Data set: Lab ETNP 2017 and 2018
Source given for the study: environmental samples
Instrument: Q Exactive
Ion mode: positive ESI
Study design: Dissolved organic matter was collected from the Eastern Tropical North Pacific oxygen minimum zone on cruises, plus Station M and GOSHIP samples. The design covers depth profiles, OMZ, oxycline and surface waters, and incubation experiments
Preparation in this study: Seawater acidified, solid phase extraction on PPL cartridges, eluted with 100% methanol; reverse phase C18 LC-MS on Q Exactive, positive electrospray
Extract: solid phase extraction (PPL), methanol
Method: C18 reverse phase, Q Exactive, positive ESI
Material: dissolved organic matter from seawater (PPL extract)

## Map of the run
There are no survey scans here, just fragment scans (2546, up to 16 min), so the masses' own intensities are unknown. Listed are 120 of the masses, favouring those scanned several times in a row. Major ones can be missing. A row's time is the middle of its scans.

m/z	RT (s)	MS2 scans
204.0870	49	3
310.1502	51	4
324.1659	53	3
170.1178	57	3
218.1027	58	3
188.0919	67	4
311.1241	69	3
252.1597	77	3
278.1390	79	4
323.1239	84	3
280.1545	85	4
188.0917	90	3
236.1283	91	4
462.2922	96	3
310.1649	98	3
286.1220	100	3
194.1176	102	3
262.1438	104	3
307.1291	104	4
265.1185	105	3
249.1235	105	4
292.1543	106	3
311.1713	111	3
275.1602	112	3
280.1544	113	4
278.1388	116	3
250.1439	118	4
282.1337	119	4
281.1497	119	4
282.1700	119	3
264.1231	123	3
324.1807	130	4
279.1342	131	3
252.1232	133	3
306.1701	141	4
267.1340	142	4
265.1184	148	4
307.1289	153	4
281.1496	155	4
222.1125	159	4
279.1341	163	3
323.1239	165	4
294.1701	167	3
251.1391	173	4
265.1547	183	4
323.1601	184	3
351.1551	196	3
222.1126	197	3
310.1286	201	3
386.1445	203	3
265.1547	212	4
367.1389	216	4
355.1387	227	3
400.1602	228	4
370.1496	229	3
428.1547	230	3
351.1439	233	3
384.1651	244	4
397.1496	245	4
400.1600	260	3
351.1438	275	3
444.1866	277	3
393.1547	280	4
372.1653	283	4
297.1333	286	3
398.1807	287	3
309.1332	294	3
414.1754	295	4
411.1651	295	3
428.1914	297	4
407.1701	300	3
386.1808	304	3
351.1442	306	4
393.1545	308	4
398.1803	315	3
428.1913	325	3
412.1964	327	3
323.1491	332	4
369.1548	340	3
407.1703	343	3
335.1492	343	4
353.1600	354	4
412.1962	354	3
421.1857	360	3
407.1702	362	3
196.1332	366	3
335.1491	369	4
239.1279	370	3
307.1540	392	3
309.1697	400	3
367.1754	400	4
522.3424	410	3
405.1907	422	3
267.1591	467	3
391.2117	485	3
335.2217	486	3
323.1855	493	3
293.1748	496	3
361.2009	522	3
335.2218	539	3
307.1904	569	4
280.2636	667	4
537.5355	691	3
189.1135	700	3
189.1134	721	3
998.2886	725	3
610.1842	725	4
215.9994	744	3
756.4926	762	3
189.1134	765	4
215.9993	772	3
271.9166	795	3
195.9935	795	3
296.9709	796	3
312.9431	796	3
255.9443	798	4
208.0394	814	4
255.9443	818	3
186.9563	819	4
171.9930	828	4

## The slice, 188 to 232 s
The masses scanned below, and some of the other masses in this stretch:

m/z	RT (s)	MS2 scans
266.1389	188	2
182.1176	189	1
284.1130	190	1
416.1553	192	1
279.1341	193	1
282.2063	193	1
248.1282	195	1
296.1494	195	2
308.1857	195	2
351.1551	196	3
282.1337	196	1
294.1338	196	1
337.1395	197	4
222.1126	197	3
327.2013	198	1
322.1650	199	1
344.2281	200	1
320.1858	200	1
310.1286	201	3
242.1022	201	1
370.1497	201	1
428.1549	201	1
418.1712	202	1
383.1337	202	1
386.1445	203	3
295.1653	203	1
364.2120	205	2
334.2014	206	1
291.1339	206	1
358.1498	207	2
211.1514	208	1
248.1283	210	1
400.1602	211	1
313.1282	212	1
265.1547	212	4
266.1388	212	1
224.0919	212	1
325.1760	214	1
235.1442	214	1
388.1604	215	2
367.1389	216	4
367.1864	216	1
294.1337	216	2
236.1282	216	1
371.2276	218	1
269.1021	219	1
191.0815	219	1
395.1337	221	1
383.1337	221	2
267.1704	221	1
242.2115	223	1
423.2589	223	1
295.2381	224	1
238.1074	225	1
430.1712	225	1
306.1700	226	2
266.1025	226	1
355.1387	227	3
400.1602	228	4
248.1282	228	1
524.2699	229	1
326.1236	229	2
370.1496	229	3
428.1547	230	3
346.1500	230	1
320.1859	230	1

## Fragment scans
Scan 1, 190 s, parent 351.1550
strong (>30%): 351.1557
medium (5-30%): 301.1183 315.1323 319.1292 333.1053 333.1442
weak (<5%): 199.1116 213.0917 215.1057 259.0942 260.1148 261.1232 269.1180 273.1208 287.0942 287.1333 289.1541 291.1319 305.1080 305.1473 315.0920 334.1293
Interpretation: Best ion formula, uncertain: C17H23N2O6+. Estimated probability 0.85.
Peak assignments:
  351.1557 precursor
  334.1293 C17H20NO6+ (loss of NH3)
  333.1442 C17H21N2O5+ (loss of H2O)
  319.1292 C16H19N2O5+ (loss of CH4O)
  301.1183 C16H17N2O4+
  289.1541 C16H21N2O3+ (loss of CH2O3)
  261.1232 C14H17N2O3+ (loss of C3H6O3)
  260.1148 C14H16N2O3+•
  213.0917 C14H13O2+
  199.1116 C14H15O+

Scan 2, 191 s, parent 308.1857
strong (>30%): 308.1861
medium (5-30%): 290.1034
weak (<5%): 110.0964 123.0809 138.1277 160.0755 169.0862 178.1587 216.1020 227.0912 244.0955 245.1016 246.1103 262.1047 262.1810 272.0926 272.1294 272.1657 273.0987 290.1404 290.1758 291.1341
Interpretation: Composition C17H26NO4+; not identified further. This scan alone may not settle the call.

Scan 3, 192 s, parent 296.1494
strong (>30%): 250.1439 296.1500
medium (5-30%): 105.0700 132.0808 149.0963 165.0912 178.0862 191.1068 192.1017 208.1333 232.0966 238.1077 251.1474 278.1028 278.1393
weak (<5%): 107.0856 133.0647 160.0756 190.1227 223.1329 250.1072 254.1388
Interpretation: Likely formula C15H21NO5 ([M+H]+, ion C15H22NO5+). Estimated probability 0.90.
Peak assignments:
  296.1500 precursor
  278.1393 C15H20NO4+ (loss of H2O)
  254.1388 C13H20NO4+ (loss of C2H2O)
  250.1439 C14H20NO3+ (loss of CH2O2)
  250.1072 C13H16NO4+ (loss of C2H6O)
  238.1077 C12H16NO4+ (loss of C3H6O)
  232.0966 C13H14NO3+
  223.1329 C13H19O3+ (loss of C2H3NO2)
  208.1333 C12H18NO2+ (loss of C3H4O3)
  192.1017 C11H14NO2+
  191.1068 C12H15O2+
  190.1227 C12H16NO+
  178.0862 C10H12NO2+
  165.0912 C10H13O2+
  160.0756 C10H10NO+
  149.0963 C10H13O+
  133.0647 C9H9O+
  132.0808 C9H10N+
  107.0856 C8H11+
  105.0700 C8H9+

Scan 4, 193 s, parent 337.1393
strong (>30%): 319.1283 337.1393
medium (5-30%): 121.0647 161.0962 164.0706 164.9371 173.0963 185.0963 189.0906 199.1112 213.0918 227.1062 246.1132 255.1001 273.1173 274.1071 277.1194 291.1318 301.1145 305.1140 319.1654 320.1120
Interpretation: Composition C16H21N2O6+; not identified further. Estimated probability 0.99.
Peak assignments:
  337.1393 precursor
  320.1120 C16H18NO6+ (loss of NH3)
  319.1283 C16H19N2O5+ (loss of H2O)
  305.1140 C15H17N2O5+ (loss of CH4O)
  277.1194 C14H17N2O4+ (loss of C2H4O2)
  274.1071 C15H16NO4+ (loss of CH5NO2)
  246.1132 C14H16NO3+ (loss of C2H5NO3)
  227.1062 C15H15O2+
  213.0918 C14H13O2+
  199.1112 C14H15O+
  189.0906 C12H13O2+
  185.0963 C13H13O+
  173.0963 C12H13O+
  164.0706 C9H10NO2+
  161.0962 C11H13O+
  121.0647 C8H9O+

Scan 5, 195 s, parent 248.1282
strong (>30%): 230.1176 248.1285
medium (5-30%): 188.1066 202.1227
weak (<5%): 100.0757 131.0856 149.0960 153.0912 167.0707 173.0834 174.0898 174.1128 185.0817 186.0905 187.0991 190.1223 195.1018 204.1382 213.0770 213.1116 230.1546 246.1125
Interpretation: Composition C14H18NO3+; not identified further. Estimated probability 1.00.
Peak assignments:
  248.1285 precursor
  230.1176 C14H16NO2+ (loss of H2O)
  202.1227 C13H16NO+ (loss of CH2O2)
  190.1223 C12H16NO+ (loss of C2H2O2)
  188.1066 C12H14NO+ (loss of C2H4O2)
  100.0757 C5H10NO+

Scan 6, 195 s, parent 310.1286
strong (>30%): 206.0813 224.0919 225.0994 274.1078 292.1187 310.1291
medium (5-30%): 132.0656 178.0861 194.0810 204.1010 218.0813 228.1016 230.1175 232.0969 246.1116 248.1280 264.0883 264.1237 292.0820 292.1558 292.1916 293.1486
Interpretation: Likely formula C15H19NO6 ([M+H]+, ion C15H20NO6+). Estimated probability 0.91.
Peak assignments:
  310.1291 precursor
  292.1187 C15H18NO5+ (loss of H2O)
  274.1078 C15H16NO4+ (loss of 2 H2O)
  264.1237 C14H18NO4+ (loss of CH2O2)
  248.1280 C14H18NO3+ (loss of CH2O3)
  232.0969 C13H14NO3+ (loss of C2H6O3)
  230.1175 C14H16NO2+ (loss of CH4O4)
  228.1016 C14H14NO2+
  225.0994 C11H15NO4+•
  224.0919 C11H14NO4+ (loss of C4H6O2)
  218.0813 C12H12NO3+ (loss of C3H8O3)
  206.0813 C11H12NO3+
  194.0810 C10H12NO3+
  178.0861 C10H12NO2+
  132.0656 C5H10NO3+

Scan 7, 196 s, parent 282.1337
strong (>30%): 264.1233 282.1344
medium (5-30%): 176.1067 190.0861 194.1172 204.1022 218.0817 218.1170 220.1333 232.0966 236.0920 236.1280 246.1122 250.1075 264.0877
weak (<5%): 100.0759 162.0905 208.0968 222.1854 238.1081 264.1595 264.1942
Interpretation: Likely formula C14H19NO5 ([M+H]+, ion C14H20NO5+). Estimated probability 0.93.
Peak assignments:
  282.1344 precursor
  264.1233 C14H18NO4+ (loss of H2O)
  250.1075 C13H16NO4+ (loss of CH4O)
  246.1122 C14H16NO3+ (loss of 2 H2O)
  236.1280 C13H18NO3+ (loss of CH2O2)
  236.0920 C12H14NO4+ (loss of C2H6O)
  232.0966 C13H14NO3+
  220.1333 C13H18NO2+ (loss of CH2O3)
  218.1170 C13H16NO2+ (loss of CH2O2 + H2O)
  218.0817 C12H12NO3+
  208.0968 C11H14NO3+ (loss of C3H6O2)
  204.1022 C12H14NO2+ (loss of C2H6O3)
  194.1172 C11H16NO2+ (loss of C3H4O3)
  190.0861 C11H12NO2+ (loss of C3H8O3)
  176.1067 C11H14NO+
  162.0905 C10H12NO+

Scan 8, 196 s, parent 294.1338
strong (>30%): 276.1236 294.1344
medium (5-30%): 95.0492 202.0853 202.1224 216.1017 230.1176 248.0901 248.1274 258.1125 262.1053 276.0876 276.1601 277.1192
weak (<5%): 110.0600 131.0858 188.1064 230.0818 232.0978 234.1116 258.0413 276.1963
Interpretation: Likely formula C15H19NO5 ([M+H]+, ion C15H20NO5+). Estimated probability 0.84.
Peak assignments:
  294.1344 precursor
  276.1236 C15H18NO4+ (loss of H2O)
  258.1125 C15H16NO3+ (loss of 2 H2O)
  248.1274 C14H18NO3+ (loss of CH2O2)
  232.0978 C13H14NO3+ (loss of C2H6O2)
  230.1176 C14H16NO2+ (loss of CH2O2 + H2O)
  230.0818 C13H12NO3+
  216.1017 C13H14NO2+ (loss of C2H6O3)
  202.1224 C13H16NO+ (loss of C2H4O4)
  188.1064 C12H14NO+
  131.0858 C10H11+
  110.0600 C6H8NO+
  95.0492 C6H7O+

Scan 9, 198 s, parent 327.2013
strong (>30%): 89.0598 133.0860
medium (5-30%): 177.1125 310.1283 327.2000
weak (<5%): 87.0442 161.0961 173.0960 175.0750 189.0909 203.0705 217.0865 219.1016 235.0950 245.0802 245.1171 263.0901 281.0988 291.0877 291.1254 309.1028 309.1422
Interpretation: [M+H]+ of C14H30O8; probably heptaethylene glycol, OCCOCCOCCOCCOCCOCCOCCO or a near isomer. Estimated probability 0.70.
Candidates for C14H30O8 [M+H]+, with the chance of each:
  heptaethylene glycol, OCCOCCOCCOCCOCCOCCOCCO (14%)
  not listed (86%)
Peak assignments:
  327.2000 precursor
  177.1125 C8H17O4+
  89.0598 C4H9O2+

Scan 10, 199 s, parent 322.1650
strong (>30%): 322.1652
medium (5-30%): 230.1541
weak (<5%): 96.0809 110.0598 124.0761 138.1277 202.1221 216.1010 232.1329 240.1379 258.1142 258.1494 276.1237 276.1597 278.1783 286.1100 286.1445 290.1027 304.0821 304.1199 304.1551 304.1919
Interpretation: Likely formula C17H23NO5 ([M+H]+, ion C17H24NO5+). Estimated probability 0.94.
Peak assignments:
  322.1652 precursor
  304.1551 C17H22NO4+ (loss of H2O)
  286.1445 C17H20NO3+ (loss of 2 H2O)
  276.1597 C16H22NO3+ (loss of CH2O2)
  276.1237 C15H18NO4+ (loss of C2H6O)
  258.1494 C16H20NO2+ (loss of CH2O2 + H2O)
  240.1379 C16H18NO+
  232.1329 C14H18NO2+ (loss of C3H6O3)
  230.1541 C15H20NO+ (loss of C2H4O4)
  202.1221 C13H16NO+
  138.1277 C9H16N+
  124.0761 C7H10NO+
  110.0598 C6H8NO+
  96.0809 C6H10N+

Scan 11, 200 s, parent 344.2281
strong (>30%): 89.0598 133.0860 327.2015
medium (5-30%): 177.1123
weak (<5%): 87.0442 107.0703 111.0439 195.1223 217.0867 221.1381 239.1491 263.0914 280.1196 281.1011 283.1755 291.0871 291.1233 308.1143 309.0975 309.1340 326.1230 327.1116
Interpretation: Elutes with scan 9, and the two masses fit one molecule, C14H30O8, as [M+H]+ there and [M+NH4]+ here. C14H30O8, seen as [M+NH4]+; assigned to heptaethylene glycol, OCCOCCOCCOCCOCCOCCOCCO. Estimated probability 0.95. Class: Organooxygen compounds.
Candidates for C14H30O8 [M+NH4]+, with the chance of each:
  heptaethylene glycol, OCCOCCOCCOCCOCCOCCOCCO (95%)
  not listed (5%)
Peak assignments:
  327.2015 C14H31O8+ (loss of NH3)
  177.1123 C8H17O4+ from *CCOCCOCCOCCO
  89.0598 C4H9O2+ from *CCOCCO

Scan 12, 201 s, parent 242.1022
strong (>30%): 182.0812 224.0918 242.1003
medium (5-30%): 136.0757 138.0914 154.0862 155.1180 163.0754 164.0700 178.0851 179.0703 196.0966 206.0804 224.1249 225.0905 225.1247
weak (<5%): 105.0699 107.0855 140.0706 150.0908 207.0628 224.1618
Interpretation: Likely formula C11H15NO5 ([M+H]+, ion C11H16NO5+). Estimated probability 0.89.
Peak assignments:
  242.1003 precursor
  224.0918 C11H14NO4+ (loss of H2O)
  206.0804 C11H12NO3+ (loss of 2 H2O)
  196.0966 C10H14NO3+ (loss of CH2O2)
  182.0812 C9H12NO3+ (loss of C2H4O2)
  179.0703 C10H11O3+ (loss of CH5NO2)
  164.0700 C9H10NO2+ (loss of C2H6O3)
  163.0754 C10H11O2+ (loss of CH5NO3)
  154.0862 C8H12NO2+ (loss of C3H4O3)
  150.0908 C9H12NO+ (loss of C2H4O4)
  140.0706 C7H10NO2+
  138.0914 C8H12NO+
  136.0757 C8H10NO+
  107.0855 C8H11+
  105.0699 C8H9+

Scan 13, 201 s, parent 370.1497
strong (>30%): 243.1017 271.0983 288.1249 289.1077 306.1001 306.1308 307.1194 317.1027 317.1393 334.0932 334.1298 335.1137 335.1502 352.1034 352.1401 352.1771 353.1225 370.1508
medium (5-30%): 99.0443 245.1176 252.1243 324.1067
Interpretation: Composition C17H24NO8+; not identified further. Estimated probability 1.00.
Peak assignments:
  370.1508 precursor
  353.1225 C17H21O8+ (loss of NH3)
  352.1401 C17H22NO7+ (loss of H2O)
  335.1137 C17H19O7+ (loss of H2O + NH3)
  334.1298 C17H20NO6+ (loss of 2 H2O)
  317.1027 C17H17O6+ (loss of 2 H2O + NH3)
  289.1077 C16H17O5+
  245.1176 C15H17O3+
  243.1017 C15H15O3+
  99.0443 C5H7O2+

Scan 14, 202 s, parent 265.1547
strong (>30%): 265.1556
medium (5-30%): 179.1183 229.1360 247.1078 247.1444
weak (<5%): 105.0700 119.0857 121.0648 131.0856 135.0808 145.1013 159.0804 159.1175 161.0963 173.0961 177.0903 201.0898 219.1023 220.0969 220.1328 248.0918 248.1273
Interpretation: Composition C14H21N2O3+; not identified further. Estimated probability 0.99.
Peak assignments:
  265.1556 precursor
  248.1273 C14H18NO3+ (loss of NH3)
  247.1444 C14H19N2O2+ (loss of H2O)
  220.1328 C13H18NO2+ (loss of CH3NO)
  220.0969 C12H14NO3+ (loss of C2H7N)
  219.1023 C13H15O3+ (loss of CH6N2)
  179.1183 C10H15N2O+ (loss of C4H6O2)
  177.0903 C11H13O2+ (loss of C3H8N2O)
  173.0961 C12H13O+ (loss of C2H8N2O2)
  161.0963 C11H13O+
  159.1175 C12H15+
  159.0804 C11H11O+
  135.0808 C9H11O+
  131.0856 C10H11+
  121.0648 C8H9O+
  119.0857 C9H11+
  105.0700 C8H9+

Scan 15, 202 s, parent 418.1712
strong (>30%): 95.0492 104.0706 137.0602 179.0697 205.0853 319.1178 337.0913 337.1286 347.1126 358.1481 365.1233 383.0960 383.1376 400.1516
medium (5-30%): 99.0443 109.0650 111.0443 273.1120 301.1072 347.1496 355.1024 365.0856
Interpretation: Composition C18H28NO10+; not identified further. Estimated probability 0.99.
Peak assignments:
  365.1233 C18H21O8+ (loss of 2 H2O + NH3)
  355.1024 C16H19O9+
  347.1126 C18H19O7+
  337.1286 C17H21O7+
  337.0913 C16H17O8+
  319.1178 C17H19O6+
  301.1072 C17H17O5+
  273.1120 C16H17O4+
  205.0853 C12H13O3+
  179.0697 C10H11O3+
  137.0602 C8H9O2+
  111.0443 C6H7O2+
  109.0650 C7H9O+
  99.0443 C5H7O2+
  95.0492 C6H7O+

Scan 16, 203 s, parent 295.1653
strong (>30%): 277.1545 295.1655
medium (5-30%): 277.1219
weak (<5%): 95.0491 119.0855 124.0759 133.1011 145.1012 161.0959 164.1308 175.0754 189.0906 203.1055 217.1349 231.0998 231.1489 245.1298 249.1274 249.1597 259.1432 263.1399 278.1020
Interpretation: Composition C15H23N2O4+; not identified further. Estimated probability 0.98.
Peak assignments:
  295.1655 precursor
  277.1545 C15H21N2O3+ (loss of H2O)
  263.1399 C14H19N2O3+ (loss of CH4O)
  249.1597 C14H21N2O2+ (loss of CH2O2)
  231.1489 C14H19N2O+ (loss of CH2O2 + H2O)
  189.0906 C12H13O2+
  175.0754 C11H11O2+
  161.0959 C11H13O+
  124.0759 C7H10NO+
  119.0855 C9H11+
  95.0491 C6H7O+

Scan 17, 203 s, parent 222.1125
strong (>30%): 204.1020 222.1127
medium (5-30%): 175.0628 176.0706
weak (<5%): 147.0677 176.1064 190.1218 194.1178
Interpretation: Likely formula C12H15NO3 ([M+H]+, ion C12H16NO3+). Estimated probability 0.87.
Peak assignments:
  222.1127 precursor
  204.1020 C12H14NO2+ (loss of H2O)
  176.0706 C10H10NO2+ (loss of C2H6O)
  175.0628 C10H9NO2+•

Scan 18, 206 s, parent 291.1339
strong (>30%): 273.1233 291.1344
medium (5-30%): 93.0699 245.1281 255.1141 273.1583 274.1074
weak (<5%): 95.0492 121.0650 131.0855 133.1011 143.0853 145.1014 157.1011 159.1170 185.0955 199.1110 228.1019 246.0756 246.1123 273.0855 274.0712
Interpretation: Composition C15H19N2O4+; not identified further. Estimated probability 0.99.
Peak assignments:
  291.1344 precursor
  274.1074 C15H16NO4+ (loss of NH3)
  273.1233 C15H17N2O3+ (loss of H2O)
  246.1123 C14H16NO3+ (loss of CH3NO)
  246.0756 C13H12NO4+ (loss of C2H7N)
  245.1281 C14H17N2O2+ (loss of CH2O2)
  228.1019 C14H14NO2+ (loss of CH5NO2)
  199.1110 C14H15O+ (loss of CH4N2O3)
  185.0955 C13H13O+
  159.1170 C12H15+
  157.1011 C12H13+
  143.0853 C11H11+
  131.0855 C10H11+
  121.0650 C8H9O+
  95.0492 C6H7O+
  93.0699 C7H9+

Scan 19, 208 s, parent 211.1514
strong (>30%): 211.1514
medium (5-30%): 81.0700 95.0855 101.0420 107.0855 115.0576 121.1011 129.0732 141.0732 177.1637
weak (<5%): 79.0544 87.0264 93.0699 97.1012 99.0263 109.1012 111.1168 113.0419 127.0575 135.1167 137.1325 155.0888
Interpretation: Composition C13H23S+; not identified further. Estimated probability 0.99.
Peak assignments:
  211.1514 precursor
  177.1637 C13H21+ (loss of H2S)
  155.0888 C9H15S+ (loss of C4H8)
  141.0732 C8H13S+ (loss of C5H10)
  137.1325 C10H17+ (loss of C3H6S)
  135.1167 C10H15+ (loss of C3H8S)
  129.0732 C7H13S+ (loss of C6H10)
  127.0575 C7H11S+ (loss of C6H12)
  115.0576 C6H11S+ (loss of C7H12)
  113.0419 C6H9S+ (loss of C7H14)
  111.1168 C8H15+
  109.1012 C8H13+
  107.0855 C8H11+
  101.0420 C5H9S+
  99.0263 C5H7S+
  97.1012 C7H13+
  95.0855 C7H11+
  93.0699 C7H9+
  87.0264 C4H7S+
  81.0700 C6H9+
  79.0544 C6H7+

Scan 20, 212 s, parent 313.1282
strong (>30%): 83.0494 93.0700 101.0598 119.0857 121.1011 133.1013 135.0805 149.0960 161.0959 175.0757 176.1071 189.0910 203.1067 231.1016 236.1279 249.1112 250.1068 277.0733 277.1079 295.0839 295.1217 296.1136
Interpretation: Best ion formula, uncertain: C15H21O7+. Estimated probability 0.81.
Peak assignments:
  277.1079 C15H17O5+ (loss of 2 H2O)
  231.1016 C14H15O3+
  203.1067 C13H15O2+
  189.0910 C12H13O2+
  175.0757 C11H11O2+
  161.0959 C11H13O+
  149.0960 C10H13O+
  135.0805 C9H11O+
  119.0857 C9H11+
  101.0598 C5H9O2+
  93.0700 C7H9+
  83.0494 C5H7O+

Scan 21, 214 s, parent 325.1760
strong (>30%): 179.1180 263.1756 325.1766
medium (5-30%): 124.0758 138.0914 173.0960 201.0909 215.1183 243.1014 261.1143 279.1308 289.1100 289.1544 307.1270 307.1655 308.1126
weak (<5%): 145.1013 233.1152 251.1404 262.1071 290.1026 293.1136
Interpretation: Composition C16H25N2O5+; not identified further. Estimated probability 0.91.
Peak assignments:
  325.1766 precursor
  307.1655 C16H23N2O4+ (loss of H2O)
  289.1544 C16H21N2O3+ (loss of 2 H2O)
  263.1756 C15H23N2O2+ (loss of CH2O3)
  262.1071 C14H16NO4+
  243.1014 C15H15O3+
  215.1183 C13H15N2O+
  201.0909 C13H13O2+
  179.1180 C10H15N2O+
  173.0960 C12H13O+
  138.0914 C8H12NO+
  124.0758 C7H10NO+

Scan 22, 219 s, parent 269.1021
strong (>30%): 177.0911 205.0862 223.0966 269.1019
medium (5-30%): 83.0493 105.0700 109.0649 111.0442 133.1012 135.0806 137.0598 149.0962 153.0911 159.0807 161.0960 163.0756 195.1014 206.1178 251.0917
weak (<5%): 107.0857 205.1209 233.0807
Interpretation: Likely formula C13H16O6 ([M+H]+, ion C13H17O6+). Estimated probability 0.88.
Peak assignments:
  269.1019 precursor
  251.0917 C13H15O5+ (loss of H2O)
  233.0807 C13H13O4+ (loss of 2 H2O)
  223.0966 C12H15O4+ (loss of CH2O2)
  205.0862 C12H13O3+ (loss of CH2O2 + H2O)
  195.1014 C11H15O3+ (loss of C2H2O3)
  177.0911 C11H13O2+ (loss of C2H4O4)
  163.0756 C10H11O2+
  161.0960 C11H13O+
  159.0807 C11H11O+
  153.0911 C9H13O2+
  149.0962 C10H13O+
  137.0598 C8H9O2+
  135.0806 C9H11O+
  111.0442 C6H7O2+
  109.0649 C7H9O+
  107.0857 C8H11+
  105.0700 C8H9+
  83.0493 C5H7O+

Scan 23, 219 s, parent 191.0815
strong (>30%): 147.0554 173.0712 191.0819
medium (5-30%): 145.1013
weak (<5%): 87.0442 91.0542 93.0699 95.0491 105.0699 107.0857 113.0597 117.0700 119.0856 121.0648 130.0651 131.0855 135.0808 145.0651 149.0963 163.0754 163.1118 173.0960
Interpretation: Likely formula C10H10N2O2 ([M+H]+, ion C10H11N2O2+). Estimated probability 0.90.
Candidates for C10H10N2O2 [M+H]+, with the chance of each:
  3-(2-Hydroxyethyl)quinazolin-4(3H)-one, O=c1c2ccccc2ncn1CCO (10%)
  2-[(1S)-1-hydroxyethyl]-1H-quinazolin-4-one, CC(O)c1nc(O)c2ccccc2n1 (5%)
  not listed (85%)
Peak assignments:
  191.0819 precursor
  173.0712 C10H9N2O+ (loss of H2O)
  147.0554 C8H7N2O+ (loss of C2H4O)
  117.0700 C9H9+ (loss of CH2N2O2)

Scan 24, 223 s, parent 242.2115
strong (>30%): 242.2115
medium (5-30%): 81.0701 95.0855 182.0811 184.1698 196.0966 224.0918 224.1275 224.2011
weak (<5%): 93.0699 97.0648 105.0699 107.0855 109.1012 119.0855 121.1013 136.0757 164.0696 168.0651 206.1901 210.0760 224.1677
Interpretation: Likely formula C14H27NO2 ([M+H]+, ion C14H28NO2+). Estimated probability 0.84.
Peak assignments:
  242.2115 precursor
  224.2011 C14H26NO+ (loss of H2O)
  206.1901 C14H24N+ (loss of 2 H2O)
  184.1698 C11H22NO+ (loss of C3H6O)
  119.0855 C9H11+
  109.1012 C8H13+
  107.0855 C8H11+
  105.0699 C8H9+
  97.0648 C6H9O+
  95.0855 C7H11+
  93.0699 C7H9+
  81.0701 C6H9+

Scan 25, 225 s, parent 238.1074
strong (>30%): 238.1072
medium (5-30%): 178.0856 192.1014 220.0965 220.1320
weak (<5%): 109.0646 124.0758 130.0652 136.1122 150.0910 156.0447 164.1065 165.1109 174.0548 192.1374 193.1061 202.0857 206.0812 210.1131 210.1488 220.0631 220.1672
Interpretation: Composition C12H16NO4+; not identified further. Estimated probability 0.98.
Peak assignments:
  238.1072 precursor
  220.0965 C12H14NO3+ (loss of H2O)
  210.1131 C11H16NO3+ (loss of CO)
  206.0812 C11H12NO3+ (loss of CH4O)
  202.0857 C12H12NO2+ (loss of 2 H2O)
  192.1014 C11H14NO2+ (loss of CH2O2)
  178.0856 C10H12NO2+ (loss of C2H4O2)
  174.0548 C10H8NO2+
  164.1065 C10H14NO+ (loss of C2H2O3)
  156.0447 C10H6NO+
  150.0910 C9H12NO+ (loss of C3H4O3)
  136.1122 C9H14N+
  130.0652 C9H8N+
  124.0758 C7H10NO+
  109.0646 C7H9O+

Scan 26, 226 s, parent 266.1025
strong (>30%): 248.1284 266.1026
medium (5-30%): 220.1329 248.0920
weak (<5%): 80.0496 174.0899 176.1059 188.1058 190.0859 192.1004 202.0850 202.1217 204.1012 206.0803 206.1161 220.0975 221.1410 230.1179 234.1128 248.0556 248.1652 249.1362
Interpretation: Best ion formula, uncertain: C13H16NO5+. This spectrum alone may not be enough to confirm it.

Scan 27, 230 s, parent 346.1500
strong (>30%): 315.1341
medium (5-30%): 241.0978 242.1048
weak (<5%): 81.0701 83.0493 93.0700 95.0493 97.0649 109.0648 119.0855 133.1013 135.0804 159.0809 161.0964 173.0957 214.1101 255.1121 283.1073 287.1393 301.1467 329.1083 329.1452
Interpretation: Composition C15H24NO8+; not identified further. This scan alone may not settle the call.

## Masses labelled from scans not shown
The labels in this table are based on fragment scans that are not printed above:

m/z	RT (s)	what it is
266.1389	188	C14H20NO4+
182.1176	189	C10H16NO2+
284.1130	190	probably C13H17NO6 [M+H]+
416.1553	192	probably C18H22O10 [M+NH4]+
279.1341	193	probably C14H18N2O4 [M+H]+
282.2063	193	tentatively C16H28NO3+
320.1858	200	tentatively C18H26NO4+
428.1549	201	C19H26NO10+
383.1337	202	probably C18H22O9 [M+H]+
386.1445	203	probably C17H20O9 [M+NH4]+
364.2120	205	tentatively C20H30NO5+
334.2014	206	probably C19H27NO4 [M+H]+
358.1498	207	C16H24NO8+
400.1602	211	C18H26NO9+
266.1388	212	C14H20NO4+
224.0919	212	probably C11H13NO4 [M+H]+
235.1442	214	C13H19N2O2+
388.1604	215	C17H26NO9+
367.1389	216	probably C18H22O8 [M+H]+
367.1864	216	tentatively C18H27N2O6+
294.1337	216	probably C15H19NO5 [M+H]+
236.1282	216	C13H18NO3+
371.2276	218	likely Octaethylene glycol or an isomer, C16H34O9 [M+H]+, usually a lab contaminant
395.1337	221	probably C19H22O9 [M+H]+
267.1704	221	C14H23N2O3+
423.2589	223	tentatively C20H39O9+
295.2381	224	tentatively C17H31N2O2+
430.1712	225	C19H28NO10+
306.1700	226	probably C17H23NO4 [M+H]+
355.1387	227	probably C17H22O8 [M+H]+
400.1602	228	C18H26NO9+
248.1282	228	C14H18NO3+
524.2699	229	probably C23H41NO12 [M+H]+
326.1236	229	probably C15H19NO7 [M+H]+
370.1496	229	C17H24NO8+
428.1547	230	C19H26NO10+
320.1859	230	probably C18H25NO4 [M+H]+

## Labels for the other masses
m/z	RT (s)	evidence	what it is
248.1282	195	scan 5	C14H18NO3+
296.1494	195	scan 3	probably C15H21NO5 [M+H]+
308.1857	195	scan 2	probably C17H26NO4+
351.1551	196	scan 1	tentatively C17H23N2O6+
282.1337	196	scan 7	probably C14H19NO5 [M+H]+
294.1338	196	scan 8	probably C15H19NO5 [M+H]+
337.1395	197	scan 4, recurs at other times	C16H21N2O6+ (perhaps background, or a peak's tail)
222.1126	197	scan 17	probably C12H15NO3 [M+H]+
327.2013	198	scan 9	likely heptaethylene glycol or an isomer, C14H30O8 [M+H]+, usually a lab contaminant
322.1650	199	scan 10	probably C17H23NO5 [M+H]+
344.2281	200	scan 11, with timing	probably [M+NH4]+ of the molecule that gives 327.2013 (likely heptaethylene glycol or an isomer), usually a lab contaminant
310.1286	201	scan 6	probably C15H19NO6 [M+H]+
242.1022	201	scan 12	probably C11H15NO5 [M+H]+
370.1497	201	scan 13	C17H24NO8+
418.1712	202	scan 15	C18H28NO10+
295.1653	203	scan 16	C15H23N2O4+
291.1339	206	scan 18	C15H19N2O4+
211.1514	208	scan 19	C13H23S+
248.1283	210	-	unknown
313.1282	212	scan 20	tentatively C15H21O7+
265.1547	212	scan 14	C14H21N2O3+
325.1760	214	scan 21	C16H25N2O5+
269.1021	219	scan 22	probably C13H16O6 [M+H]+
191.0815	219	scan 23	probably C10H10N2O2 [M+H]+
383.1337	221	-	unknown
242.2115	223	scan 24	probably C14H27NO2 [M+H]+
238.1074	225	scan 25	C12H16NO4+
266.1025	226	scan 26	tentatively C13H16NO5+
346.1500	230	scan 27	probably C15H24NO8+

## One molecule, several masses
- At 198 s, 2 masses probably come from one molecule, likely heptaethylene glycol or an isomer (C14H30O8), usually a lab contaminant: 327.2013 [M+H]+ and 344.2281 [M+NH4]+.